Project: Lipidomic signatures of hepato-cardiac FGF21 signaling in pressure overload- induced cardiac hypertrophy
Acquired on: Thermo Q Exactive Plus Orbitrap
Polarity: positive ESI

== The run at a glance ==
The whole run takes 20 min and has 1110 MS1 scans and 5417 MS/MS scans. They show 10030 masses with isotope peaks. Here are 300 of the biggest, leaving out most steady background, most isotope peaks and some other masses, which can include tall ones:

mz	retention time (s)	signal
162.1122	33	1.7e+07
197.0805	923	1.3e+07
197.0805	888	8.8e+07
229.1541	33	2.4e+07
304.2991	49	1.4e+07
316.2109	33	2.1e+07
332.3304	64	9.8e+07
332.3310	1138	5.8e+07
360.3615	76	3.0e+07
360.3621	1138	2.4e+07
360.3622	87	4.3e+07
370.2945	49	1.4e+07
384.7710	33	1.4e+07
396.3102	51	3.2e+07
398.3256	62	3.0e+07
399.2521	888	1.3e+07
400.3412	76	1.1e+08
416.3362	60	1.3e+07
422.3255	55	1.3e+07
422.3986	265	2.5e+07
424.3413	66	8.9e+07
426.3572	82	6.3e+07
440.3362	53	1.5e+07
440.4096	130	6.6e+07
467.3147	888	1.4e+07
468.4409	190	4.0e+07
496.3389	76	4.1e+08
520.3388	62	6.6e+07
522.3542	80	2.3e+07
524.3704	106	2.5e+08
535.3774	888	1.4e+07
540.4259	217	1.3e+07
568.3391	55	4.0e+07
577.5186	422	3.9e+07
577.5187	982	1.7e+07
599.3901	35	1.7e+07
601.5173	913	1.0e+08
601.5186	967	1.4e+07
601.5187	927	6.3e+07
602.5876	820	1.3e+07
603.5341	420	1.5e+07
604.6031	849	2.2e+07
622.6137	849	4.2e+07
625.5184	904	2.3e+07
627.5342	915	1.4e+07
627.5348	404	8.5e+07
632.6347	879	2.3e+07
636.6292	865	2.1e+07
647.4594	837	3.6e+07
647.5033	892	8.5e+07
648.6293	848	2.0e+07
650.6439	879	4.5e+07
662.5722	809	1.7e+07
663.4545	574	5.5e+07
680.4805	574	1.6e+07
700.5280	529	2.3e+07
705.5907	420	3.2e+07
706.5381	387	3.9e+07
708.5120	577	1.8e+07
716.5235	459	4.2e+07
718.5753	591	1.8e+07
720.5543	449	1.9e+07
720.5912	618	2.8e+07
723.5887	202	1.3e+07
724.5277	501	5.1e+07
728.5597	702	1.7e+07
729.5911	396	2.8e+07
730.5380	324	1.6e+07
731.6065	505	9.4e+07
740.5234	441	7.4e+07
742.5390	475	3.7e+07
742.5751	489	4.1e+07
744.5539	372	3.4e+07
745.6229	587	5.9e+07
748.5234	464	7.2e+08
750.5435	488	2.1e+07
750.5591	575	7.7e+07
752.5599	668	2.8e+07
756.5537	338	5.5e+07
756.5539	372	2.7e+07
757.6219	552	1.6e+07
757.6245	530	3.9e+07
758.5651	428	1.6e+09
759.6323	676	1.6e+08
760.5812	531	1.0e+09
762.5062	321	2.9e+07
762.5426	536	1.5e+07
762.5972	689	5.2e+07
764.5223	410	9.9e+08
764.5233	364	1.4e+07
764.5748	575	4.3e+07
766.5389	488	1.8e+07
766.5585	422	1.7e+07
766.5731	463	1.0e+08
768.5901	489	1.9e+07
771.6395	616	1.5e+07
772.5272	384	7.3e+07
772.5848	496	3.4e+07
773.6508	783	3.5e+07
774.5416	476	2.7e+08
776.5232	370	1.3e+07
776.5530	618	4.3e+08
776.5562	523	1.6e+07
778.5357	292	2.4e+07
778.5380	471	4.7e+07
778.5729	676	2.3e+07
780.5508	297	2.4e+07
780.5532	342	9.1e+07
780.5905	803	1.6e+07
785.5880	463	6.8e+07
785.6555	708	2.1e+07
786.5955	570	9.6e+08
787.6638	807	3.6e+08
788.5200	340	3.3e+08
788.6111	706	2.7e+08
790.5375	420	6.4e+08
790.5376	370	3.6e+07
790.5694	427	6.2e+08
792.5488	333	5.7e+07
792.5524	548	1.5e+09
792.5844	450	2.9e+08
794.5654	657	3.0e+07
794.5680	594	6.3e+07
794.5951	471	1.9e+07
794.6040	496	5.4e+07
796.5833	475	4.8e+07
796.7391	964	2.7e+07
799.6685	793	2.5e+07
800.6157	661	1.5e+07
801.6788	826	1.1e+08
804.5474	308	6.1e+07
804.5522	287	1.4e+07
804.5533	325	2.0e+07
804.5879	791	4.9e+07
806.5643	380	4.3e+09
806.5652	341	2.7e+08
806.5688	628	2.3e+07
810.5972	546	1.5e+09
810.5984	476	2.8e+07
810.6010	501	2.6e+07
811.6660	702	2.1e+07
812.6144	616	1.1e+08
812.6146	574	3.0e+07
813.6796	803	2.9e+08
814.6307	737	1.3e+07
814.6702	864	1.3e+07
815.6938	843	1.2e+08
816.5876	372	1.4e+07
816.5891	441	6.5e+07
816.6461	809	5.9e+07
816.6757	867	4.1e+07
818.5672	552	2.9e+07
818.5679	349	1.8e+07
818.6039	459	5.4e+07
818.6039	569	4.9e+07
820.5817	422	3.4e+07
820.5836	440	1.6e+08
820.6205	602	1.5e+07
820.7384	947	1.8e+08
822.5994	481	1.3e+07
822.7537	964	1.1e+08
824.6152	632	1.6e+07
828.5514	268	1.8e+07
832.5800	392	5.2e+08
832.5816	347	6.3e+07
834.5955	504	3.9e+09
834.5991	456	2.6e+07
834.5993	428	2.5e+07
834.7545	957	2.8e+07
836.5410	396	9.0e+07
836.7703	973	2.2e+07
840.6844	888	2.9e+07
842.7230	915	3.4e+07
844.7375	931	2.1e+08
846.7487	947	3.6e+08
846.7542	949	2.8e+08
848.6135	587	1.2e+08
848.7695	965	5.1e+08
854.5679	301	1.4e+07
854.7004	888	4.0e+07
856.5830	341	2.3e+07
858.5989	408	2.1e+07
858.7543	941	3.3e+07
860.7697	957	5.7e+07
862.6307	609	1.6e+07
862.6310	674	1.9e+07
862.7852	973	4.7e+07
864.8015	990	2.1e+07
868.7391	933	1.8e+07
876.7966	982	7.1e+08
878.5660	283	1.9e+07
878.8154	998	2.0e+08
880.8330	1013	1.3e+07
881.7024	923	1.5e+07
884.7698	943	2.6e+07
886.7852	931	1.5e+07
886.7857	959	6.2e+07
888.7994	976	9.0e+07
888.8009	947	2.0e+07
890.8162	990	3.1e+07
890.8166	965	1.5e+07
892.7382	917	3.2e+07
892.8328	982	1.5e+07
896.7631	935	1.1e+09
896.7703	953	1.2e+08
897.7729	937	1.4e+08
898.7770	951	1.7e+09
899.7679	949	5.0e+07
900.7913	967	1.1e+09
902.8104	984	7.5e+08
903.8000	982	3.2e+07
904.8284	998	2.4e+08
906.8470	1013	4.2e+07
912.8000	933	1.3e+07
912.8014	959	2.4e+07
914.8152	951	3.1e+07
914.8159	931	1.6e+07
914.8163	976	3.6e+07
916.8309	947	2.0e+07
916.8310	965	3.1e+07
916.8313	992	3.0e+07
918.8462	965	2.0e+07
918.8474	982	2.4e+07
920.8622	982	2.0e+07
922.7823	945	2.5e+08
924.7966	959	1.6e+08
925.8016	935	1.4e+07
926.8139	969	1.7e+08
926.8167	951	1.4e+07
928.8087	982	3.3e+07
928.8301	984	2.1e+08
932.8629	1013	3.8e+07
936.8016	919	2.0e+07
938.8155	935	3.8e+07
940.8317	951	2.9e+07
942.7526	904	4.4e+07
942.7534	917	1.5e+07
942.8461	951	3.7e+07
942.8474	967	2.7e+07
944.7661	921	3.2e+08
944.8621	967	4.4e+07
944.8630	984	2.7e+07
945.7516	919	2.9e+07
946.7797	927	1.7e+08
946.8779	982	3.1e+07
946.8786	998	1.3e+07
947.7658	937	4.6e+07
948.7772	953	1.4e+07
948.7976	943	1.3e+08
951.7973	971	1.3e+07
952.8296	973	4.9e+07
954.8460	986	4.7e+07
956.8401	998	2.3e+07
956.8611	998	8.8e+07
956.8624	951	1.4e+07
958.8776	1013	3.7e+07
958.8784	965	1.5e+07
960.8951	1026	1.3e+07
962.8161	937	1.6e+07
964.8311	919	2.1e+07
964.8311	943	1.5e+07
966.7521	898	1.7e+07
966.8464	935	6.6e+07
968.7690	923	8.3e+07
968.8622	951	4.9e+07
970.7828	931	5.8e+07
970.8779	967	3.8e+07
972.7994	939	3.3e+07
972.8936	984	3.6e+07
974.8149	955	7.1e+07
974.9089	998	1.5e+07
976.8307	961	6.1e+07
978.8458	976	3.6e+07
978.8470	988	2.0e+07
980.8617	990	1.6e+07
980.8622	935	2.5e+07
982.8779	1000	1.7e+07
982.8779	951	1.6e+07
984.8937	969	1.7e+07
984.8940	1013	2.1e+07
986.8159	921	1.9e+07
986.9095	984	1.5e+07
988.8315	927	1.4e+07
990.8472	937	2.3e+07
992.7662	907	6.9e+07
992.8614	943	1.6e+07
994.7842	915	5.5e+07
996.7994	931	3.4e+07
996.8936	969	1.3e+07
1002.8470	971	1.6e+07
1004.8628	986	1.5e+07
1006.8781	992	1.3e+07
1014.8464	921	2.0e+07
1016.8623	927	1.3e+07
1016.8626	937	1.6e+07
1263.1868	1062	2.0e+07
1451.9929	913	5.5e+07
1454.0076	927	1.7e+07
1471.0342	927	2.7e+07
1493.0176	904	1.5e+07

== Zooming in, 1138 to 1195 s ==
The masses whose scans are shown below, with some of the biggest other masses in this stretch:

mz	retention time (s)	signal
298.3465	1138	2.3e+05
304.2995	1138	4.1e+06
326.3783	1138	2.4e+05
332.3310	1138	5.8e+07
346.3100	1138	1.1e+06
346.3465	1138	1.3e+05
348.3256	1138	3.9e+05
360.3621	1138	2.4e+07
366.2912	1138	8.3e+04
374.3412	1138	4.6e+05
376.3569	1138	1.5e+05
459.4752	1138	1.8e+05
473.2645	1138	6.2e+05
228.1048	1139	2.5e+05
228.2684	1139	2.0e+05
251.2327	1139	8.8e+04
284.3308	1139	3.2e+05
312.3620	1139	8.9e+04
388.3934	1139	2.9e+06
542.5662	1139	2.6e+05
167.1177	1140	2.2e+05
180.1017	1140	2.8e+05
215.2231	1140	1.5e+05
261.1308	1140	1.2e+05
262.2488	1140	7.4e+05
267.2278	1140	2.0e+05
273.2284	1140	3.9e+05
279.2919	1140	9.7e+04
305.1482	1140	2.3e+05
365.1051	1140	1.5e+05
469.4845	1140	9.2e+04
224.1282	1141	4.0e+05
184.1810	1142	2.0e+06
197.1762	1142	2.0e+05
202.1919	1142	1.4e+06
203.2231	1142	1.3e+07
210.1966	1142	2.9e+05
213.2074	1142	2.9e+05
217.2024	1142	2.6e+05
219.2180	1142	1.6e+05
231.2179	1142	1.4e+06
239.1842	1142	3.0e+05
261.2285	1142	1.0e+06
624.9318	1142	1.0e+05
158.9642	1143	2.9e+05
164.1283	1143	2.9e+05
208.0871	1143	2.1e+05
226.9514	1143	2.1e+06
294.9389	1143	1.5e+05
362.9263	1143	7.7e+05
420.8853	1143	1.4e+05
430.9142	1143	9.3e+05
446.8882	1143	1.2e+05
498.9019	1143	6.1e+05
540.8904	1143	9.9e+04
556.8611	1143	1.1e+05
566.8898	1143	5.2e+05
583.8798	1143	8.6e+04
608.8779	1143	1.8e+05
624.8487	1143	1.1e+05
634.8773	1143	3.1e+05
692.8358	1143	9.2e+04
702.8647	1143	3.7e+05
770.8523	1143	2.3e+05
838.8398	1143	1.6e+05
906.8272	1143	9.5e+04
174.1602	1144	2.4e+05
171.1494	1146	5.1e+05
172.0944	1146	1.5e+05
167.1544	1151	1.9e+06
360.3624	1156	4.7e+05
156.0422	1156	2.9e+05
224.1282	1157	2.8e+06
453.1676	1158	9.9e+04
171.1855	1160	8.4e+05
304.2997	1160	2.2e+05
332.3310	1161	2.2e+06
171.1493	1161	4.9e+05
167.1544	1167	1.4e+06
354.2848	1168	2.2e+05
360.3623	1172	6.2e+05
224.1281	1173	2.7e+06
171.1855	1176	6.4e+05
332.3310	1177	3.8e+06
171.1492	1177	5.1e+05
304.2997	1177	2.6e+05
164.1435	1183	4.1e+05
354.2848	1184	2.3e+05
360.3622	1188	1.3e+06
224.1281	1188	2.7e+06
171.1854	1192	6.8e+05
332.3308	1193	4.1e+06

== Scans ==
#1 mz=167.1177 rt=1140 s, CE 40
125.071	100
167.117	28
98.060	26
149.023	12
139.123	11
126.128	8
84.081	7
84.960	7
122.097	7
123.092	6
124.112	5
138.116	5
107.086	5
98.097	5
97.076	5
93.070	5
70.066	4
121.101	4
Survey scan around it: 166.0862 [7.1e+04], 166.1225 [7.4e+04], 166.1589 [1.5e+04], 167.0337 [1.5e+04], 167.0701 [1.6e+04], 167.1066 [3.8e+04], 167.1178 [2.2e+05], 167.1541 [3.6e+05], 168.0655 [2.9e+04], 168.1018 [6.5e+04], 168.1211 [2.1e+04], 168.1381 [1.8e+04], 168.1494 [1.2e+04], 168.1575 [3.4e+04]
Ion formula C9H15N2O+; adduct and structure open.
Fragment ions:
  167.117 = precursor
  139.123 = C8H15N2+ (CO lost)
  125.071 = C6H9N2O+ (C3H6 lost)
  124.112 = C8H14N+ (HNCO lost)
  123.092 = C7H11N2+ (C2H4O lost)
  122.097 = C8H12N+ (CH3NO lost)
  107.086 = C8H11+ (CH4N2O lost)
  98.097 = C6H12N+ (C3H3NO lost)
  98.060 = C5H8NO+ (C4H7N lost)
  97.076 = C5H9N2+ (C4H6O lost)
  93.070 = C7H9+ (C2H6N2O lost)
  84.081 = C5H10N+ (C4H5NO lost)
  70.066 = C4H8N+ (C5H7NO lost)

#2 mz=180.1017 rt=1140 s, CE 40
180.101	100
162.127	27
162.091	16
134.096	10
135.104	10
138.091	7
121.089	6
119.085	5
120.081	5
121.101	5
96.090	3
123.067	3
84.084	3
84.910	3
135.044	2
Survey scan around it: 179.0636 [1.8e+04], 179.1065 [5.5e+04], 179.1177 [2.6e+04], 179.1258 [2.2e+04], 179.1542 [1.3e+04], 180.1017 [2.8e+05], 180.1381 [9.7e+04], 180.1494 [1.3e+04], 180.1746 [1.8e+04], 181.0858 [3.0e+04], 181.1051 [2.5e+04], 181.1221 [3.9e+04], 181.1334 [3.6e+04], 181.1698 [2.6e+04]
Likely formula C10H13NO2 ([M+H]+, ion C10H14NO2+).
Fragment ions:
  180.101 = precursor
  138.091 = C8H12NO+ (C2H2O lost)
  135.104 = C9H13N+•
  135.044 = C8H7O2+ (C2H7N lost)
  134.096 = C9H12N+ (CH2O2 lost)
  123.067 = C7H9NO+•
  121.101 = C9H13+ (CHNO2 lost)
  121.089 = C8H11N+•
  120.081 = C8H10N+ (C2H4O2 lost)
  119.085 = C9H11+ (CH3NO2 lost)

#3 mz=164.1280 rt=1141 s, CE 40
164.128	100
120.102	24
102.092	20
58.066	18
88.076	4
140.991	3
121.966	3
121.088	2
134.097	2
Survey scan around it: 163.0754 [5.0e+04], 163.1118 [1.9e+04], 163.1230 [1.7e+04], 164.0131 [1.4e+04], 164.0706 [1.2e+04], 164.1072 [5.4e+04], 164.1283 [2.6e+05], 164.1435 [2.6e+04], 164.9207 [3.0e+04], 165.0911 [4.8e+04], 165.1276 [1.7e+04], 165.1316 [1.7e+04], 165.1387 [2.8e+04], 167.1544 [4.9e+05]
Likely tris(2-hydroxyethyl)-methylazanium, C[N+](CCO)(CCO)CCO (C7H18NO3, [M]+). Likely class: Organonitrogen compounds.
Fragment ions:
  164.128 = precursor
  120.102 = C5H14NO2+ (C2H4O lost)
  102.092 = C5H12NO+ (C2H6O2 lost)
  88.076 = C4H10NO+ (C3H8O2 lost)
  58.066 = C3H8N+
Candidates for C7H18NO3 [M]+, with the chance of each:
  tris(2-hydroxyethyl)-methylazanium, C[N+](CCO)(CCO)CCO: 0.74
  none of these: 0.26

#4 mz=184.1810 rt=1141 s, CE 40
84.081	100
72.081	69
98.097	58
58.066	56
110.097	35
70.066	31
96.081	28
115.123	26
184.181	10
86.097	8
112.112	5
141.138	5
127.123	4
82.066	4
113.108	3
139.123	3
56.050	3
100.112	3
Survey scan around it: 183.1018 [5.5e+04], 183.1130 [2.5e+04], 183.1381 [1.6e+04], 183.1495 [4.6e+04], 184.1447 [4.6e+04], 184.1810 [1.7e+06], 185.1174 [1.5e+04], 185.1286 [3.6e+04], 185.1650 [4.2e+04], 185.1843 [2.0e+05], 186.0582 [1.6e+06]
Ion formula C10H22N3+; adduct and structure open.
Fragment ions:
  184.181 = precursor
  141.138 = C8H17N2+ (C2H5N lost)
  115.123 = C6H15N2+ (C4H7N lost)
  112.112 = C7H14N+ (C3H8N2 lost)
  110.097 = C7H12N+ (C3H10N2 lost)
  98.097 = C6H12N+ (C4H10N2 lost)
  96.081 = C6H10N+ (C4H12N2 lost)
  86.097 = C5H12N+ (C5H10N2 lost)
  84.081 = C5H10N+
  72.081 = C4H10N+
  70.066 = C4H8N+
  58.066 = C3H8N+

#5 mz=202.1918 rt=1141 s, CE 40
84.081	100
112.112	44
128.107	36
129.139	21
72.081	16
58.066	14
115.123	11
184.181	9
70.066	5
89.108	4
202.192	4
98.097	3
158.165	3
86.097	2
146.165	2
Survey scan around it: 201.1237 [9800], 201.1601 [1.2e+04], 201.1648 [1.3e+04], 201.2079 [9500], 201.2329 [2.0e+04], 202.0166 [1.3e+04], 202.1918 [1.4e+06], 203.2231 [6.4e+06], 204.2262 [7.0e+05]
Tentatively 3-[4-(3-aminopropylamino)butylamino]propanal, NCCCNCCCCNCCC=O (C10H23N3O, [M+H]+).
Fragment ions:
  202.192 = precursor
  184.181 = C10H22N3+ (H2O lost)
  129.139 = C7H17N2+ (C3H7NO lost)
  128.107 = C7H14NO+ (C3H10N2 lost)
  115.123 = C6H15N2+ (C4H9NO lost)
  112.112 = C7H14N+ (C3H10N2O lost)
  89.108 = C4H13N2+
  84.081 = C5H10N+
  72.081 = C4H10N+
  70.066 = C4H8N+
  58.066 = C3H8N+
Candidates for C10H23N3O [M+H]+, with the chance of each:
  3-[4-(3-aminopropylamino)butylamino]propanal, NCCCNCCCCNCCC=O: 0.64
  none of these: 0.36

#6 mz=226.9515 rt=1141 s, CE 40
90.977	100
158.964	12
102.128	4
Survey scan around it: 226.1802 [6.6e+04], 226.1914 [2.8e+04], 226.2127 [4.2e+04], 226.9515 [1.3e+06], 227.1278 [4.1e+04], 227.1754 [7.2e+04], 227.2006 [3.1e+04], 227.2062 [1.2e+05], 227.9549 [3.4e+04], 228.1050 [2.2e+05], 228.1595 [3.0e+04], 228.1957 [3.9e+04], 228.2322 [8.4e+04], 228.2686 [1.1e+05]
Likely salt cluster ion.

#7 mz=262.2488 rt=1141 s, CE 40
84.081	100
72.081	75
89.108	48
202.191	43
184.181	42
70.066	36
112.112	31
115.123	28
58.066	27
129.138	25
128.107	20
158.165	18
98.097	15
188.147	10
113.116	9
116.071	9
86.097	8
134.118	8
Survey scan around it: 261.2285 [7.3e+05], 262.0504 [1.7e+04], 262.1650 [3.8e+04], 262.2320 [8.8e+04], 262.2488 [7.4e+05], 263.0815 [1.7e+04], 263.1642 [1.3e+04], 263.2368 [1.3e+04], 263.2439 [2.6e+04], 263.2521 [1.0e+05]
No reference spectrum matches. Formula candidates: C13H32N3O2+ 0.18. Small ions: 158.165 C8H20N3+, 134.118 C6H16NO2+, 129.138 C7H17N2+, 115.123 C6H15N2+, 112.112 C7H14N+, 98.097 C6H12N+, 89.108 C4H13N2+, 86.097 C5H12N+, 72.081 C4H10N+, 58.066 C3H8N+.

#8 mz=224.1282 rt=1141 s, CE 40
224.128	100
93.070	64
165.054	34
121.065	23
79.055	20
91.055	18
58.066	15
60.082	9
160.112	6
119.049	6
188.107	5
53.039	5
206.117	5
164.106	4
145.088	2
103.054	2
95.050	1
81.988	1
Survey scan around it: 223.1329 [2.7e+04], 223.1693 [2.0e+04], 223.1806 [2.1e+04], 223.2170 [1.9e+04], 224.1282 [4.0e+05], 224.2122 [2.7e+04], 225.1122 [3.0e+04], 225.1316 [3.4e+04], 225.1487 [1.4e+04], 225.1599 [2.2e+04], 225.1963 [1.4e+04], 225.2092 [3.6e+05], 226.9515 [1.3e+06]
Ion formula C12H18NO3+; adduct and structure open.
Fragment ions:
  224.128 = precursor
  206.117 = C12H16NO2+ (H2O lost)
  188.107 = C12H14NO+ (2 H2O lost)
  165.054 = C9H9O3+ (C3H9N lost)
  160.112 = C11H14N+ (CH2O2 + H2O lost)
  121.065 = C8H9O+
  119.049 = C8H7O+
  93.070 = C7H9+
  91.055 = C7H7+
  79.055 = C6H7+
  60.082 = C3H10N+
  58.066 = C3H8N+
  53.039 = C4H5+
Candidates for C12H18NO3 [M]+, with the chance of each:
  tyrosine betaine, C[N+](C)(C)C(Cc1ccc(O)cc1)C(=O)O: 0.10
  C[N+](C)(C)CC(OC(=O)O)c1ccccc1 (in silico): 0.05
  none of these: 0.85

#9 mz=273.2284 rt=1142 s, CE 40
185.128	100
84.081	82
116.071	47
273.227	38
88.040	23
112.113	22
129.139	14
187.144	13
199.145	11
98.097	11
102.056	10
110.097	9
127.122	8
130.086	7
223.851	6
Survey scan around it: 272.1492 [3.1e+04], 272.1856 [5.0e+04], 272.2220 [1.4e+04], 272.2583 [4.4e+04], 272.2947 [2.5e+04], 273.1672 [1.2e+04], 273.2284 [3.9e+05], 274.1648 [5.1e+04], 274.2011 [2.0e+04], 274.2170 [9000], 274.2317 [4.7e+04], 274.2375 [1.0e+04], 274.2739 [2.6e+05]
Likely formula C13H28N4O2 ([M+H]+, ion C13H29N4O2+).
Fragment ions:
  273.227 = precursor
  199.145 = C10H19N2O2+ (C3H10N2 lost)
  187.144 = C9H19N2O2+ (C4H10N2 lost)
  185.128 = C9H17N2O2+ (C4H12N2 lost)
  130.086 = C6H12NO2+
  129.139 = C7H17N2+
  116.071 = C5H10NO2+
  112.113 = C7H14N+
  110.097 = C7H12N+
  102.056 = C4H8NO2+
  98.097 = C6H12N+
  88.040 = C3H6NO2+
  84.081 = C5H10N+

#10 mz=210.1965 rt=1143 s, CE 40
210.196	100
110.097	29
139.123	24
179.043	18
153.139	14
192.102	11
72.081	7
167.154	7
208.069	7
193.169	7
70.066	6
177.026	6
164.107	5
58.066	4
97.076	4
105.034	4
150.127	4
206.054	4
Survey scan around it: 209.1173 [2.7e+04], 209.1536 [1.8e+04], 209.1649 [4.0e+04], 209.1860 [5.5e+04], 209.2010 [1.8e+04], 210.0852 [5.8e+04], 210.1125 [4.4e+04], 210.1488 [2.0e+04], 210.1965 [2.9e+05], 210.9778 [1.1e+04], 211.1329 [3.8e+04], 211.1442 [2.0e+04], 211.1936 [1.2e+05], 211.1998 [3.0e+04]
Ion formula C12H24N3+; adduct and structure open.
Fragment ions:
  210.196 = precursor
  167.154 = C10H19N2+ (C2H5N lost)
  153.139 = C9H17N2+ (C3H7N lost)
  139.123 = C8H15N2+ (C4H9N lost)
  110.097 = C7H12N+
  97.076 = C5H9N2+
  72.081 = C4H10N+
  70.066 = C4H8N+
  58.066 = C3H8N+

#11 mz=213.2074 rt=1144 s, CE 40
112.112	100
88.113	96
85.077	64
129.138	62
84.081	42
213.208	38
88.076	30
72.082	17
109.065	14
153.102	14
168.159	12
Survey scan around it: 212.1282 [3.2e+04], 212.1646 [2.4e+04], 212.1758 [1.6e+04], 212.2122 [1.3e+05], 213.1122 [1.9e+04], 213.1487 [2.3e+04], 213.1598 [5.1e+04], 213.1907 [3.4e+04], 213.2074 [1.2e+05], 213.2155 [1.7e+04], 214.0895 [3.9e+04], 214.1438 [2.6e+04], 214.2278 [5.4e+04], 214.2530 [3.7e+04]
Ion formula C11H25N4+; adduct and structure open.
Fragment ions:
  213.208 = precursor
  129.138 = C7H17N2+ (C4H8N2 lost)
  112.112 = C7H14N+
  88.113 = C5H14N+
  85.077 = C4H9N2+
  84.081 = C5H10N+
  72.082 = C4H10N+

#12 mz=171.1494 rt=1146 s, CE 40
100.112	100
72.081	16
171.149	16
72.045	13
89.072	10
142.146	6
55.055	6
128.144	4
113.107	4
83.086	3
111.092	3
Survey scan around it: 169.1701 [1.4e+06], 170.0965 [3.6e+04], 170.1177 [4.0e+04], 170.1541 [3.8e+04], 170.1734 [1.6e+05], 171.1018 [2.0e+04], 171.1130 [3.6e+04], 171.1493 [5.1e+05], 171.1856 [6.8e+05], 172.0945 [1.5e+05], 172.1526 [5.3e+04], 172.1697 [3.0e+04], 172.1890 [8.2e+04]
Likely formula C9H18N2O ([M+H]+, ion C9H19N2O+).
Fragment ions:
  171.149 = precursor
  100.112 = C6H14N+ (C3H5NO lost)
  89.072 = C3H9N2O+ (C6H10 lost)
  72.081 = C4H10N+ (C5H9NO lost)
  72.045 = C3H6NO+ (C6H13N lost)
  55.055 = C4H7+
Candidates for C9H18N2O [M+H]+, with the chance of each:
  3-amino-N-cyclohexylpropanamide, NCCC(=O)NC1CCCCC1: 0.04
  1-Cyclohexyl-3-ethylurea, CCNC(=O)NC1CCCCC1: 0.04
  2-amino-N-cyclohexylpropanamide, CC(N)C(=O)NC1CCCCC1: 0.03
  none of these: 0.89

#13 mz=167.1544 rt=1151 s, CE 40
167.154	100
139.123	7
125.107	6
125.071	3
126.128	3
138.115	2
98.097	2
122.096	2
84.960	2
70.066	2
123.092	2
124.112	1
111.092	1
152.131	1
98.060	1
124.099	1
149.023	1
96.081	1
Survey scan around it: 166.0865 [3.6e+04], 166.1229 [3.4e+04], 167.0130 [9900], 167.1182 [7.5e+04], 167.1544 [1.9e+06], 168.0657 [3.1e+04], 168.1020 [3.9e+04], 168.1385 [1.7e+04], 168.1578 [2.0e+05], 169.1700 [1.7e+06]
Ion formula C10H19N2+; adduct and structure open.
Fragment ions:
  167.154 = precursor
  139.123 = C8H15N2+ (C2H4 lost)
  126.128 = C8H16N+ (C2H3N lost)
  125.107 = C7H13N2+ (C3H6 lost)
  124.112 = C8H14N+ (C2H5N lost)
  123.092 = C7H11N2+ (C3H8 lost)
  122.096 = C8H12N+ (C2H7N lost)
  111.092 = C6H11N2+ (C4H8 lost)
  98.097 = C6H12N+ (C4H7N lost)
  96.081 = C6H10N+ (C4H9N lost)
  70.066 = C4H8N+ (C6H11N lost)

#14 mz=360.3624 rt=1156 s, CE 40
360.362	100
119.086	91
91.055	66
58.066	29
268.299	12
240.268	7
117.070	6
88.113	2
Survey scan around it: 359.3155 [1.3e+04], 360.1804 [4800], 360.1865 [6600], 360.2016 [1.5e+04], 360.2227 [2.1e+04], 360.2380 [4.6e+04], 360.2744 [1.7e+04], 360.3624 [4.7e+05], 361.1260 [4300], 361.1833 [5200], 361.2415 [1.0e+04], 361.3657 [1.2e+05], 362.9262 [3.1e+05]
Ion formula C25H46N+; adduct and structure open. Likely class: Benzene and substituted derivatives.
Fragment ions:
  360.362 = precursor
  240.268 = C16H34N+
  119.086 = C9H11+
  117.070 = C9H9+
  91.055 = C7H7+
  58.066 = C3H8N+

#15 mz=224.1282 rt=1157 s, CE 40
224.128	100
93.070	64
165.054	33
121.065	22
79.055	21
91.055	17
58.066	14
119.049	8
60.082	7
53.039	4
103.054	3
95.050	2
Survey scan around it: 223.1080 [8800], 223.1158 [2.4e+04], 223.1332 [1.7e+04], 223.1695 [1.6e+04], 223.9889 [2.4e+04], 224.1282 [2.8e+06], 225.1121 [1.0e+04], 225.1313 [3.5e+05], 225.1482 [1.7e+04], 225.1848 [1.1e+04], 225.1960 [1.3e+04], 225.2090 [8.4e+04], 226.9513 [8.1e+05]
Ion formula C12H18NO3+; adduct and structure open.
Fragment ions:
  224.128 = precursor
  165.054 = C9H9O3+ (C3H9N lost)
  121.065 = C8H9O+
  119.049 = C8H7O+
  103.054 = C8H7+
  93.070 = C7H9+
  91.055 = C7H7+
  79.055 = C6H7+
  60.082 = C3H10N+
  58.066 = C3H8N+
  53.039 = C4H5+
Candidates for C12H18NO3 [M]+, with the chance of each:
  tyrosine betaine, C[N+](C)(C)C(Cc1ccc(O)cc1)C(=O)O: 0.10
  C[N+](C)(C)CC(OC(=O)O)c1ccccc1 (in silico): 0.05
  none of these: 0.85

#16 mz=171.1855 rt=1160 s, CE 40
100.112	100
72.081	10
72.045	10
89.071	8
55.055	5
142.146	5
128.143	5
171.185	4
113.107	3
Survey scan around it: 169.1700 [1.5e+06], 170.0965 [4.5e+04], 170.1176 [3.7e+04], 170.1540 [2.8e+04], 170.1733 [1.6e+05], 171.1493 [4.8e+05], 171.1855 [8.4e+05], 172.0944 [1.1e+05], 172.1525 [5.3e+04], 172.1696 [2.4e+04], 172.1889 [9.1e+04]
Likely formula C10H22N2 ([M+H]+, ion C10H23N2+).
Fragment ions:
  171.185 = precursor
  128.143 = C8H18N+ (C2H5N lost)
  100.112 = C6H14N+ (C4H9N lost)
  72.081 = C4H10N+ (C6H13N lost)
  55.055 = C4H7+

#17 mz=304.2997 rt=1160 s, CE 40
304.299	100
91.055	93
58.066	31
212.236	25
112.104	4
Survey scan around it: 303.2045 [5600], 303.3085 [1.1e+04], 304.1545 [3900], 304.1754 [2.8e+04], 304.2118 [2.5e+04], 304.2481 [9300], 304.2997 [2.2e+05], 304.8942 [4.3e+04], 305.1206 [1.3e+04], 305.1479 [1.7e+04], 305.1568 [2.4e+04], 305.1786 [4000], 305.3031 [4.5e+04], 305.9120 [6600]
Benzododecinium, CCCCCCCCCCCC[N+](C)(C)Cc1ccccc1 or a close isomer (C21H38N, [M]+). Likely class: Benzene and substituted derivatives.
Fragment ions:
  304.299 = precursor
  91.055 = C7H7+
  58.066 = C3H8N+

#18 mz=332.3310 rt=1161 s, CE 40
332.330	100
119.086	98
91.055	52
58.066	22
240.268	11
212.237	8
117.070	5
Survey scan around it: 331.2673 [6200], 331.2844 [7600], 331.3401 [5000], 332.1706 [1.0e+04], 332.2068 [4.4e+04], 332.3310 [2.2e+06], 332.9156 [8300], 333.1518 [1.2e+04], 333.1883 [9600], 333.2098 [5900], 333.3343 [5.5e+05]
Best ion formula, uncertain: C23H42N+.
Fragment ions:
  332.330 = precursor
  240.268 = C16H34N+ (C7H8 lost)
  212.237 = C14H30N+
  119.086 = C9H11+
  117.070 = C9H9+
  91.055 = C7H7+
  58.066 = C3H8N+
Candidates for C23H42N [M]+, with the chance of each:
  dodecyl-[(4-ethylphenyl)methyl]-dimethylazanium, CCCCCCCCCCCC[N+](C)(C)Cc1ccc(CC)cc1: 0.27
  Benzyl-dimethyl-tetradecylammonium, CCCCCCCCCCCCCC[N+](C)(C)Cc1ccccc1: 0.08
  dodecyl-dimethyl-(1-phenylpropan-2-yl)azanium, CCCCCCCCCCCC[N+](C)(C)C(C)Cc1ccccc1: 0.06
  none of these: 0.59

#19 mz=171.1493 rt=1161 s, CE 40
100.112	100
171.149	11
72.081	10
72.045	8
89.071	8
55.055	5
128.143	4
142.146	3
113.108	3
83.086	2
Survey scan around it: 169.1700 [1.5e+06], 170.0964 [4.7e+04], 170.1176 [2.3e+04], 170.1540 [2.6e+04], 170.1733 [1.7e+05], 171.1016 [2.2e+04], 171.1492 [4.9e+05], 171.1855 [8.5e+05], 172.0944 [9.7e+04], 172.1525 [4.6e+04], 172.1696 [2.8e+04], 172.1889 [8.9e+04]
Likely formula C9H18N2O ([M+H]+, ion C9H19N2O+).
Fragment ions:
  171.149 = precursor
  128.143 = C8H18N+ (HNCO lost)
  100.112 = C6H14N+ (C3H5NO lost)
  89.071 = C3H9N2O+ (C6H10 lost)
  72.081 = C4H10N+ (C5H9NO lost)
  72.045 = C3H6NO+ (C6H13N lost)
  55.055 = C4H7+
Candidates for C9H18N2O [M+H]+, with the chance of each:
  3-amino-N-cyclohexylpropanamide, NCCC(=O)NC1CCCCC1: 0.04
  1-Cyclohexyl-3-ethylurea, CCNC(=O)NC1CCCCC1: 0.04
  2-amino-N-cyclohexylpropanamide, CC(N)C(=O)NC1CCCCC1: 0.03
  none of these: 0.89

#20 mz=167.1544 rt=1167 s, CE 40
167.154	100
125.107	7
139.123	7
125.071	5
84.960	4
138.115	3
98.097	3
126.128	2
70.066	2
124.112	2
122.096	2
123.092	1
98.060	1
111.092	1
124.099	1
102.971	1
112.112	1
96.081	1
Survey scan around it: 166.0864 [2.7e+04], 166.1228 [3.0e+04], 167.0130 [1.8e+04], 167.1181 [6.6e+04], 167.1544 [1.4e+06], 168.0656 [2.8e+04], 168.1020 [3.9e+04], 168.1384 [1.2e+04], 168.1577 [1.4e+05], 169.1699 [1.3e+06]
Ion formula C10H19N2+; adduct and structure open.
Fragment ions:
  167.154 = precursor
  139.123 = C8H15N2+ (C2H4 lost)
  126.128 = C8H16N+ (C2H3N lost)
  125.107 = C7H13N2+ (C3H6 lost)
  124.112 = C8H14N+ (C2H5N lost)
  123.092 = C7H11N2+ (C3H8 lost)
  122.096 = C8H12N+ (C2H7N lost)
  112.112 = C7H14N+ (C3H5N lost)
  111.092 = C6H11N2+ (C4H8 lost)
  98.097 = C6H12N+ (C4H7N lost)
  96.081 = C6H10N+ (C4H9N lost)
  70.066 = C4H8N+ (C6H11N lost)

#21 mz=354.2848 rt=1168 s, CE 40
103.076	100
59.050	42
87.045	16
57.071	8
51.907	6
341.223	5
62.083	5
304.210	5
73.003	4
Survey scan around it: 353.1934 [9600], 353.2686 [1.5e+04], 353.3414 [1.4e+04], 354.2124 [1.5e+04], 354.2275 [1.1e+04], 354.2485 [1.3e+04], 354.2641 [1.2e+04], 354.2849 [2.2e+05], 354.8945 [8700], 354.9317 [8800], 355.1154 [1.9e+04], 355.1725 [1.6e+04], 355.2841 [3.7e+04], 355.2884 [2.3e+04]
Likely formula C17H36O6 ([M+NH4]+, ion C17H40NO6+). Likely class: Organooxygen compounds.
Fragment ions:
  103.076 = C5H11O2+
  87.045 = C4H7O2+
  59.050 = C3H7O+
  57.071 = C4H9+
Candidates for C17H36O6 [M+NH4]+, with the chance of each:
  CCCCOCCOCCOCOCCOCCOCCCC: 0.24
  none of these: 0.76

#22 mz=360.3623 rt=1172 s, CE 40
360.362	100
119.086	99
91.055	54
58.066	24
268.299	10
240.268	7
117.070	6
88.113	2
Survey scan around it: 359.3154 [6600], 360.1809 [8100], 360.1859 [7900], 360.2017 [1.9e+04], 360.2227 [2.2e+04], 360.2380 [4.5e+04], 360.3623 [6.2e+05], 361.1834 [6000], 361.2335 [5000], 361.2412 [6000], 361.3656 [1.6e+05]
Ion formula C25H46N+; adduct and structure open. Likely class: Benzene and substituted derivatives.
Fragment ions:
  360.362 = precursor
  268.299 = C18H38N+ (C7H8 lost)
  119.086 = C9H11+
  117.070 = C9H9+
  91.055 = C7H7+
  58.066 = C3H8N+

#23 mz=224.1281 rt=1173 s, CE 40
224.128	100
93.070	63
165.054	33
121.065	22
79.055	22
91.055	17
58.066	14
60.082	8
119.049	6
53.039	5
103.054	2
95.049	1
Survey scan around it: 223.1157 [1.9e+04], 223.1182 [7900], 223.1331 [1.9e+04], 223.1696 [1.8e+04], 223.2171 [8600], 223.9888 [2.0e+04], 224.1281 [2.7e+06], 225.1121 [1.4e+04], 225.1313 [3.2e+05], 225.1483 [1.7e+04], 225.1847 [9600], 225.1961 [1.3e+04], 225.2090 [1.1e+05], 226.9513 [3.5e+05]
Ion formula C12H18NO3+; adduct and structure open.
Fragment ions:
  224.128 = precursor
  165.054 = C9H9O3+ (C3H9N lost)
  121.065 = C8H9O+
  119.049 = C8H7O+
  93.070 = C7H9+
  91.055 = C7H7+
  79.055 = C6H7+
  60.082 = C3H10N+
  58.066 = C3H8N+
  53.039 = C4H5+
Candidates for C12H18NO3 [M]+, with the chance of each:
  tyrosine betaine, C[N+](C)(C)C(Cc1ccc(O)cc1)C(=O)O: 0.10
  C[N+](C)(C)CC(OC(=O)O)c1ccccc1 (in silico): 0.05
  none of these: 0.85

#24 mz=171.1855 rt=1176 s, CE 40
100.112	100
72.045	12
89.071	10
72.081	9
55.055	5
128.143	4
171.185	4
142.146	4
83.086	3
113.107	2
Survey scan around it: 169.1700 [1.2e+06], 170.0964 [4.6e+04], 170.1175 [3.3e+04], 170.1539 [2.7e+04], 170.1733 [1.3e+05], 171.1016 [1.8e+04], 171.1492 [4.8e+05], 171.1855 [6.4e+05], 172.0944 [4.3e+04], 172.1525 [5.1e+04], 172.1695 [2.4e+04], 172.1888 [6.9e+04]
Likely formula C10H22N2 ([M+H]+, ion C10H23N2+).
Fragment ions:
  171.185 = precursor
  128.143 = C8H18N+ (C2H5N lost)
  100.112 = C6H14N+ (C4H9N lost)
  72.081 = C4H10N+ (C6H13N lost)
  55.055 = C4H7+

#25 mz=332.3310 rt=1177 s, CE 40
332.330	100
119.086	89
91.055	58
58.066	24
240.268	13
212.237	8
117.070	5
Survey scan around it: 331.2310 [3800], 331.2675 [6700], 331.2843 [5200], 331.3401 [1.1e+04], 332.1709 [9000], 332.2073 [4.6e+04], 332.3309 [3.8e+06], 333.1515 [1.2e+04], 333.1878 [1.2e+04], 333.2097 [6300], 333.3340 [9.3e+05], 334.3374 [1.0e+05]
Best ion formula, uncertain: C23H42N+.
Fragment ions:
  332.330 = precursor
  240.268 = C16H34N+ (C7H8 lost)
  212.237 = C14H30N+
  119.086 = C9H11+
  117.070 = C9H9+
  91.055 = C7H7+
  58.066 = C3H8N+
Candidates for C23H42N [M]+, with the chance of each:
  dodecyl-[(4-ethylphenyl)methyl]-dimethylazanium, CCCCCCCCCCCC[N+](C)(C)Cc1ccc(CC)cc1: 0.27
  Benzyl-dimethyl-tetradecylammonium, CCCCCCCCCCCCCC[N+](C)(C)Cc1ccccc1: 0.08
  dodecyl-dimethyl-(1-phenylpropan-2-yl)azanium, CCCCCCCCCCCC[N+](C)(C)C(C)Cc1ccccc1: 0.06
  none of these: 0.59

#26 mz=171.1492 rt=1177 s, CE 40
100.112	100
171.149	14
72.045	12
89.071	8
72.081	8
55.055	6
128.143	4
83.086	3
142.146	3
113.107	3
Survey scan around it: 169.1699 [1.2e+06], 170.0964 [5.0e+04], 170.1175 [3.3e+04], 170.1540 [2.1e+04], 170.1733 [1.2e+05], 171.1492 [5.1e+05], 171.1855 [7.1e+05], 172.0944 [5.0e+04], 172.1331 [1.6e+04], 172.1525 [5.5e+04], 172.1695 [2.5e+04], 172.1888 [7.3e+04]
Likely formula C9H18N2O ([M+H]+, ion C9H19N2O+).
Fragment ions:
  171.149 = precursor
  128.143 = C8H18N+ (HNCO lost)
  100.112 = C6H14N+ (C3H5NO lost)
  89.071 = C3H9N2O+ (C6H10 lost)
  72.081 = C4H10N+ (C5H9NO lost)
  72.045 = C3H6NO+ (C6H13N lost)
  55.055 = C4H7+
Candidates for C9H18N2O [M+H]+, with the chance of each:
  3-amino-N-cyclohexylpropanamide, NCCC(=O)NC1CCCCC1: 0.04
  1-Cyclohexyl-3-ethylurea, CCNC(=O)NC1CCCCC1: 0.04
  2-amino-N-cyclohexylpropanamide, CC(N)C(=O)NC1CCCCC1: 0.03
  none of these: 0.89

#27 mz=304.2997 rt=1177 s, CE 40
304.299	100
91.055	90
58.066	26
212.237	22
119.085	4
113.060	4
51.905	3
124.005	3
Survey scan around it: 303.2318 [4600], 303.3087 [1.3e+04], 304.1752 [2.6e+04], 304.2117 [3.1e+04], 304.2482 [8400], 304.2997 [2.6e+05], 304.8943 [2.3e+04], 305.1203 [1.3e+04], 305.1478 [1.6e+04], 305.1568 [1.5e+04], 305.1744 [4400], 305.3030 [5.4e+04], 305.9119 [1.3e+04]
Benzododecinium, CCCCCCCCCCCC[N+](C)(C)Cc1ccccc1 or a close isomer (C21H38N, [M]+). Likely class: Benzene and substituted derivatives.
Fragment ions:
  304.299 = precursor
  212.237 = C14H30N+ (C7H8 lost)
  119.085 = C9H11+
  91.055 = C7H7+
  58.066 = C3H8N+

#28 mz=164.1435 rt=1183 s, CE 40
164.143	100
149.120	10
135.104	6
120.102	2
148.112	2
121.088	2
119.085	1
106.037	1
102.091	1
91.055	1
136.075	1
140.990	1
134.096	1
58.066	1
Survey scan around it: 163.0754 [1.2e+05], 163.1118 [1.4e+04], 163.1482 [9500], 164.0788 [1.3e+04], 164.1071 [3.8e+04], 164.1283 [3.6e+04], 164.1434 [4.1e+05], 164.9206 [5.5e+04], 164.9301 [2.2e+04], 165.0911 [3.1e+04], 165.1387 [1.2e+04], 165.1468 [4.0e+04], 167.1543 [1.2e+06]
Likely formula C11H17N ([M+H]+, ion C11H18N+).
Fragment ions:
  164.143 = precursor
  149.120 = C10H15N+•
  148.112 = C10H14N+ (CH4 lost)
  135.104 = C9H13N+•
  134.096 = C9H12N+ (C2H6 lost)
  121.088 = C8H11N+•
  119.085 = C9H11+ (C2H7N lost)
  91.055 = C7H7+ (C4H11N lost)
  58.066 = C3H8N+

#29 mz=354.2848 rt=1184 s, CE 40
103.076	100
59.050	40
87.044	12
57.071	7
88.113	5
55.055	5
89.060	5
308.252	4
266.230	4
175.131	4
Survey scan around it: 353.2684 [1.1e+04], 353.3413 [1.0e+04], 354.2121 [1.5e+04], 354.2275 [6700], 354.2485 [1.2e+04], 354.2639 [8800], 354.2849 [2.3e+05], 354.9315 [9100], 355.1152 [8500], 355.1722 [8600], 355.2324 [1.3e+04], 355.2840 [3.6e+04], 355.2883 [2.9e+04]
Likely formula C17H36O6 ([M+NH4]+, ion C17H40NO6+). Likely class: Organooxygen compounds.
Fragment ions:
  103.076 = C5H11O2+
  89.060 = C4H9O2+
  87.044 = C4H7O2+
  59.050 = C3H7O+
  57.071 = C4H9+
  55.055 = C4H7+
Candidates for C17H36O6 [M+NH4]+, with the chance of each:
  CCCCOCCOCCOCOCCOCCOCCCC: 0.25
  none of these: 0.75

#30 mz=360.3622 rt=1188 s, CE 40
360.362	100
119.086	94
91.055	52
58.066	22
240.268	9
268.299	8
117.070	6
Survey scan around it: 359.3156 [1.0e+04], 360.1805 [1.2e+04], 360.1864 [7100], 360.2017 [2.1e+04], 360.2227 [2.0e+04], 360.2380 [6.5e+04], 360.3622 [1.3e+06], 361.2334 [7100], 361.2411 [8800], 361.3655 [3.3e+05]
Likely formula C25H46N ([M]+, ion C25H46N+). Likely class: Benzene and substituted derivatives.
Fragment ions:
  360.362 = precursor
  268.299 = C18H38N+ (C7H8 lost)
  240.268 = C16H34N+
  119.086 = C9H11+
  117.070 = C9H9+
  91.055 = C7H7+
  58.066 = C3H8N+
Candidates for C25H46N [M]+, with the chance of each:
  (4-ethylphenyl)methyl-dimethyl-tetradecylazanium, CCCCCCCCCCCCCC[N+](C)(C)Cc1ccc(CC)cc1: 0.49
  Cetalkonium, CCCCCCCCCCCCCCCC[N+](C)(C)Cc1ccccc1: 0.13
  none of these: 0.38

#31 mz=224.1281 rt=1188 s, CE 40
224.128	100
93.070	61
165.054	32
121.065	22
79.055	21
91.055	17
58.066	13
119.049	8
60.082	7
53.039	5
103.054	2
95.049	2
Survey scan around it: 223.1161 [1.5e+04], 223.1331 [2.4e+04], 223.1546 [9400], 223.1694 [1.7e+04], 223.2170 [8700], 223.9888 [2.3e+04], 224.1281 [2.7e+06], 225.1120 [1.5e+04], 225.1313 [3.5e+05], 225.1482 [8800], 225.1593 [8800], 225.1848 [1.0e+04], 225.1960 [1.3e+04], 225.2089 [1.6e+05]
Ion formula C12H18NO3+; adduct and structure open.
Fragment ions:
  224.128 = precursor
  165.054 = C9H9O3+ (C3H9N lost)
  121.065 = C8H9O+
  119.049 = C8H7O+
  93.070 = C7H9+
  91.055 = C7H7+
  79.055 = C6H7+
  60.082 = C3H10N+
  58.066 = C3H8N+
  53.039 = C4H5+
Candidates for C12H18NO3 [M]+, with the chance of each:
  tyrosine betaine, C[N+](C)(C)C(Cc1ccc(O)cc1)C(=O)O: 0.10
  C[N+](C)(C)CC(OC(=O)O)c1ccccc1 (in silico): 0.05
  none of these: 0.85

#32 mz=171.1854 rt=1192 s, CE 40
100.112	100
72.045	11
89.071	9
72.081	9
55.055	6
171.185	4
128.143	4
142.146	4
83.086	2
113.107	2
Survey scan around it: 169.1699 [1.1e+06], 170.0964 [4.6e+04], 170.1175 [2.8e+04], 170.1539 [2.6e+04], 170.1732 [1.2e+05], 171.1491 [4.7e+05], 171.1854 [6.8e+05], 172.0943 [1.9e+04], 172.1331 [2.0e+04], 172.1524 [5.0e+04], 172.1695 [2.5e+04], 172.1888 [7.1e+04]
Likely formula C10H22N2 ([M+H]+, ion C10H23N2+).
Fragment ions:
  171.185 = precursor
  128.143 = C8H18N+ (C2H5N lost)
  100.112 = C6H14N+ (C4H9N lost)
  72.081 = C4H10N+ (C6H13N lost)
  55.055 = C4H7+

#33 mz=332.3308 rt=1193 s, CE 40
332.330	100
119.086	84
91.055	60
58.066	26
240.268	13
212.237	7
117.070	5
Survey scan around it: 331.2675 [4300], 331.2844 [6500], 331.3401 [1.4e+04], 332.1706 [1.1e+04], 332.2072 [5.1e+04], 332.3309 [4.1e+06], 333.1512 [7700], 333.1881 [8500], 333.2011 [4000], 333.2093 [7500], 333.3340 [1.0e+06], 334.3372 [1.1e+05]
Best ion formula, uncertain: C23H42N+.
Fragment ions:
  332.330 = precursor
  240.268 = C16H34N+ (C7H8 lost)
  212.237 = C14H30N+
  119.086 = C9H11+
  117.070 = C9H9+
  91.055 = C7H7+
  58.066 = C3H8N+
Candidates for C23H42N [M]+, with the chance of each:
  dodecyl-[(4-ethylphenyl)methyl]-dimethylazanium, CCCCCCCCCCCC[N+](C)(C)Cc1ccc(CC)cc1: 0.27
  Benzyl-dimethyl-tetradecylammonium, CCCCCCCCCCCCCC[N+](C)(C)Cc1ccccc1: 0.08
  dodecyl-dimethyl-(1-phenylpropan-2-yl)azanium, CCCCCCCCCCCC[N+](C)(C)C(C)Cc1ccccc1: 0.06
  none of these: 0.59

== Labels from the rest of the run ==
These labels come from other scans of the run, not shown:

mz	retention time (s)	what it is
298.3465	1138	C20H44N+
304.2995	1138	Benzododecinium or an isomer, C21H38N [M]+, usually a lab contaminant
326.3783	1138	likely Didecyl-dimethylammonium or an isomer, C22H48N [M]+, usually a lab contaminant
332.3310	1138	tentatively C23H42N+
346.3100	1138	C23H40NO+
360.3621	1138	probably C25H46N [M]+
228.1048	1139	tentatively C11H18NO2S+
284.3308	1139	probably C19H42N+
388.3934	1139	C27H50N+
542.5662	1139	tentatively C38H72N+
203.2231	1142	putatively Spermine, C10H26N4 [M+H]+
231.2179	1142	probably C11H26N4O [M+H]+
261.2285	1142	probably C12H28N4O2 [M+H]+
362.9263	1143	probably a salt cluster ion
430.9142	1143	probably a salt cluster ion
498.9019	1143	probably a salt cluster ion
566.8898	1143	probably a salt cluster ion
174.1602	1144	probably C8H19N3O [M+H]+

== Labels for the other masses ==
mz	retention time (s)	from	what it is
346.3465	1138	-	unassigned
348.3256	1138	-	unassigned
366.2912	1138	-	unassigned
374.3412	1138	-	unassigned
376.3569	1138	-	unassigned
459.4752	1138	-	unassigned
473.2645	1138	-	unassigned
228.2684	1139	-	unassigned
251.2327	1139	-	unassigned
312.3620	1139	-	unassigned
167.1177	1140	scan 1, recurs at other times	C9H15N2O+ (perhaps background, or a peak's tail)
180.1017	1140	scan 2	probably C10H13NO2 [M+H]+
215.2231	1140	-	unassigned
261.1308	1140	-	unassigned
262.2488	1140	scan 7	unassigned
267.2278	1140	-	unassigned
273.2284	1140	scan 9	probably C13H28N4O2 [M+H]+
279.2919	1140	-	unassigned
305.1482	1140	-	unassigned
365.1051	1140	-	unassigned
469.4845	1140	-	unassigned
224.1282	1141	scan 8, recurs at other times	C12H18NO3+ (perhaps background, or a peak's tail)
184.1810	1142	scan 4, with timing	probably [M+H-H2O]+ of the molecule that gives 202.1919 (tentatively 3-[4-(3-aminopropylamino)butylamino]propanal)
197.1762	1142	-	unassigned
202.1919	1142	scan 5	tentatively 3-[4-(3-aminopropylamino)butylamino]propanal, C10H23N3O [M+H]+
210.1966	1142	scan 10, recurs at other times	C12H24N3+ (perhaps background, or a peak's tail)
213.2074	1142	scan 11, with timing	probably [M+H-H2O]+ of the molecule that gives 231.2179 (C11H26N4O)
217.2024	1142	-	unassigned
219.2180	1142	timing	probably [M+NH4]+ of the molecule that gives 202.1919 (tentatively 3-[4-(3-aminopropylamino)butylamino]propanal)
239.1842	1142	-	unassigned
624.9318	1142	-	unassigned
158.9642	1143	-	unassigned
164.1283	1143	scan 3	likely tris(2-hydroxyethyl)-methylazanium, C7H18NO3 [M]+, usually a lab contaminant
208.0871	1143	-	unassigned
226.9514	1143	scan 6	probably a salt cluster ion
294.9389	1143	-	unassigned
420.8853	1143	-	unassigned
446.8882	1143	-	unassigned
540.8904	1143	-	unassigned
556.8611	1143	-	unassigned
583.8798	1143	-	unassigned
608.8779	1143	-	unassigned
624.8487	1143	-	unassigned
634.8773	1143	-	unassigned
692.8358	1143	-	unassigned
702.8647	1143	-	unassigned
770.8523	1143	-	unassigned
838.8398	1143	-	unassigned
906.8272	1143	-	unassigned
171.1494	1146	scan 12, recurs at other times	probably C9H18N2O [M+H]+ (perhaps background, or a peak's tail)
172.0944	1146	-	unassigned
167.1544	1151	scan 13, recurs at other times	C10H19N2+ (perhaps background, or a peak's tail)
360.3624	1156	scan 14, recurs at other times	C25H46N+ (perhaps background, or a peak's tail)
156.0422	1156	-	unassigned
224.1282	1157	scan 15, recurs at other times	C12H18NO3+ (perhaps background, or a peak's tail)
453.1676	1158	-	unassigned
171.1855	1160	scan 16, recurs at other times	probably C10H22N2 [M+H]+ (perhaps background, or a peak's tail)
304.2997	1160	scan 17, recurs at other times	Benzododecinium or an isomer, C21H38N [M]+, usually a lab contaminant (perhaps background, or a peak's tail)
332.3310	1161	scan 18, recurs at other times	tentatively C23H42N+ (perhaps background, or a peak's tail)
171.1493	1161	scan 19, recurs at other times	probably C9H18N2O [M+H]+ (perhaps background, or a peak's tail)
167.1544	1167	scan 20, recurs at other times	C10H19N2+ (perhaps background, or a peak's tail)
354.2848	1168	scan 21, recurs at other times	probably C17H36O6 [M+NH4]+ (perhaps background, or a peak's tail)
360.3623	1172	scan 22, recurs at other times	C25H46N+ (perhaps background, or a peak's tail)
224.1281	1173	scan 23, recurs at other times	C12H18NO3+ (perhaps background, or a peak's tail)
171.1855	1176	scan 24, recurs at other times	probably C10H22N2 [M+H]+ (perhaps background, or a peak's tail)
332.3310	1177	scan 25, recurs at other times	tentatively C23H42N+ (perhaps background, or a peak's tail)
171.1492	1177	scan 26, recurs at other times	probably C9H18N2O [M+H]+ (perhaps background, or a peak's tail)
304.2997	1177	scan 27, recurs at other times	Benzododecinium or an isomer, C21H38N [M]+, usually a lab contaminant (perhaps background, or a peak's tail)
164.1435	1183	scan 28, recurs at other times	probably C11H17N [M+H]+ (perhaps background, or a peak's tail)
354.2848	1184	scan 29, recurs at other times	probably C17H36O6 [M+NH4]+ (perhaps background, or a peak's tail)
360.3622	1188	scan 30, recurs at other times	probably C25H46N [M]+ (perhaps background, or a peak's tail)
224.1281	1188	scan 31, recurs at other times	C12H18NO3+ (perhaps background, or a peak's tail)
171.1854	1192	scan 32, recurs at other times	probably C10H22N2 [M+H]+ (perhaps background, or a peak's tail)
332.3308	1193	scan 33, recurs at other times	tentatively C23H42N+ (perhaps background, or a peak's tail)

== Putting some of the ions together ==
- At 1142 s, 3 masses probably come from one molecule, tentatively 3-[4-(3-aminopropylamino)butylamino]propanal (C10H23N3O): 202.1919 [M+H]+, 219.2180 [M+NH4]+ and 184.1810 [M+H-H2O]+.
- At 1142 s, 2 masses probably come from one molecule, C11H26N4O: 231.2179 [M+H]+ and 213.2074 [M+H-H2O]+.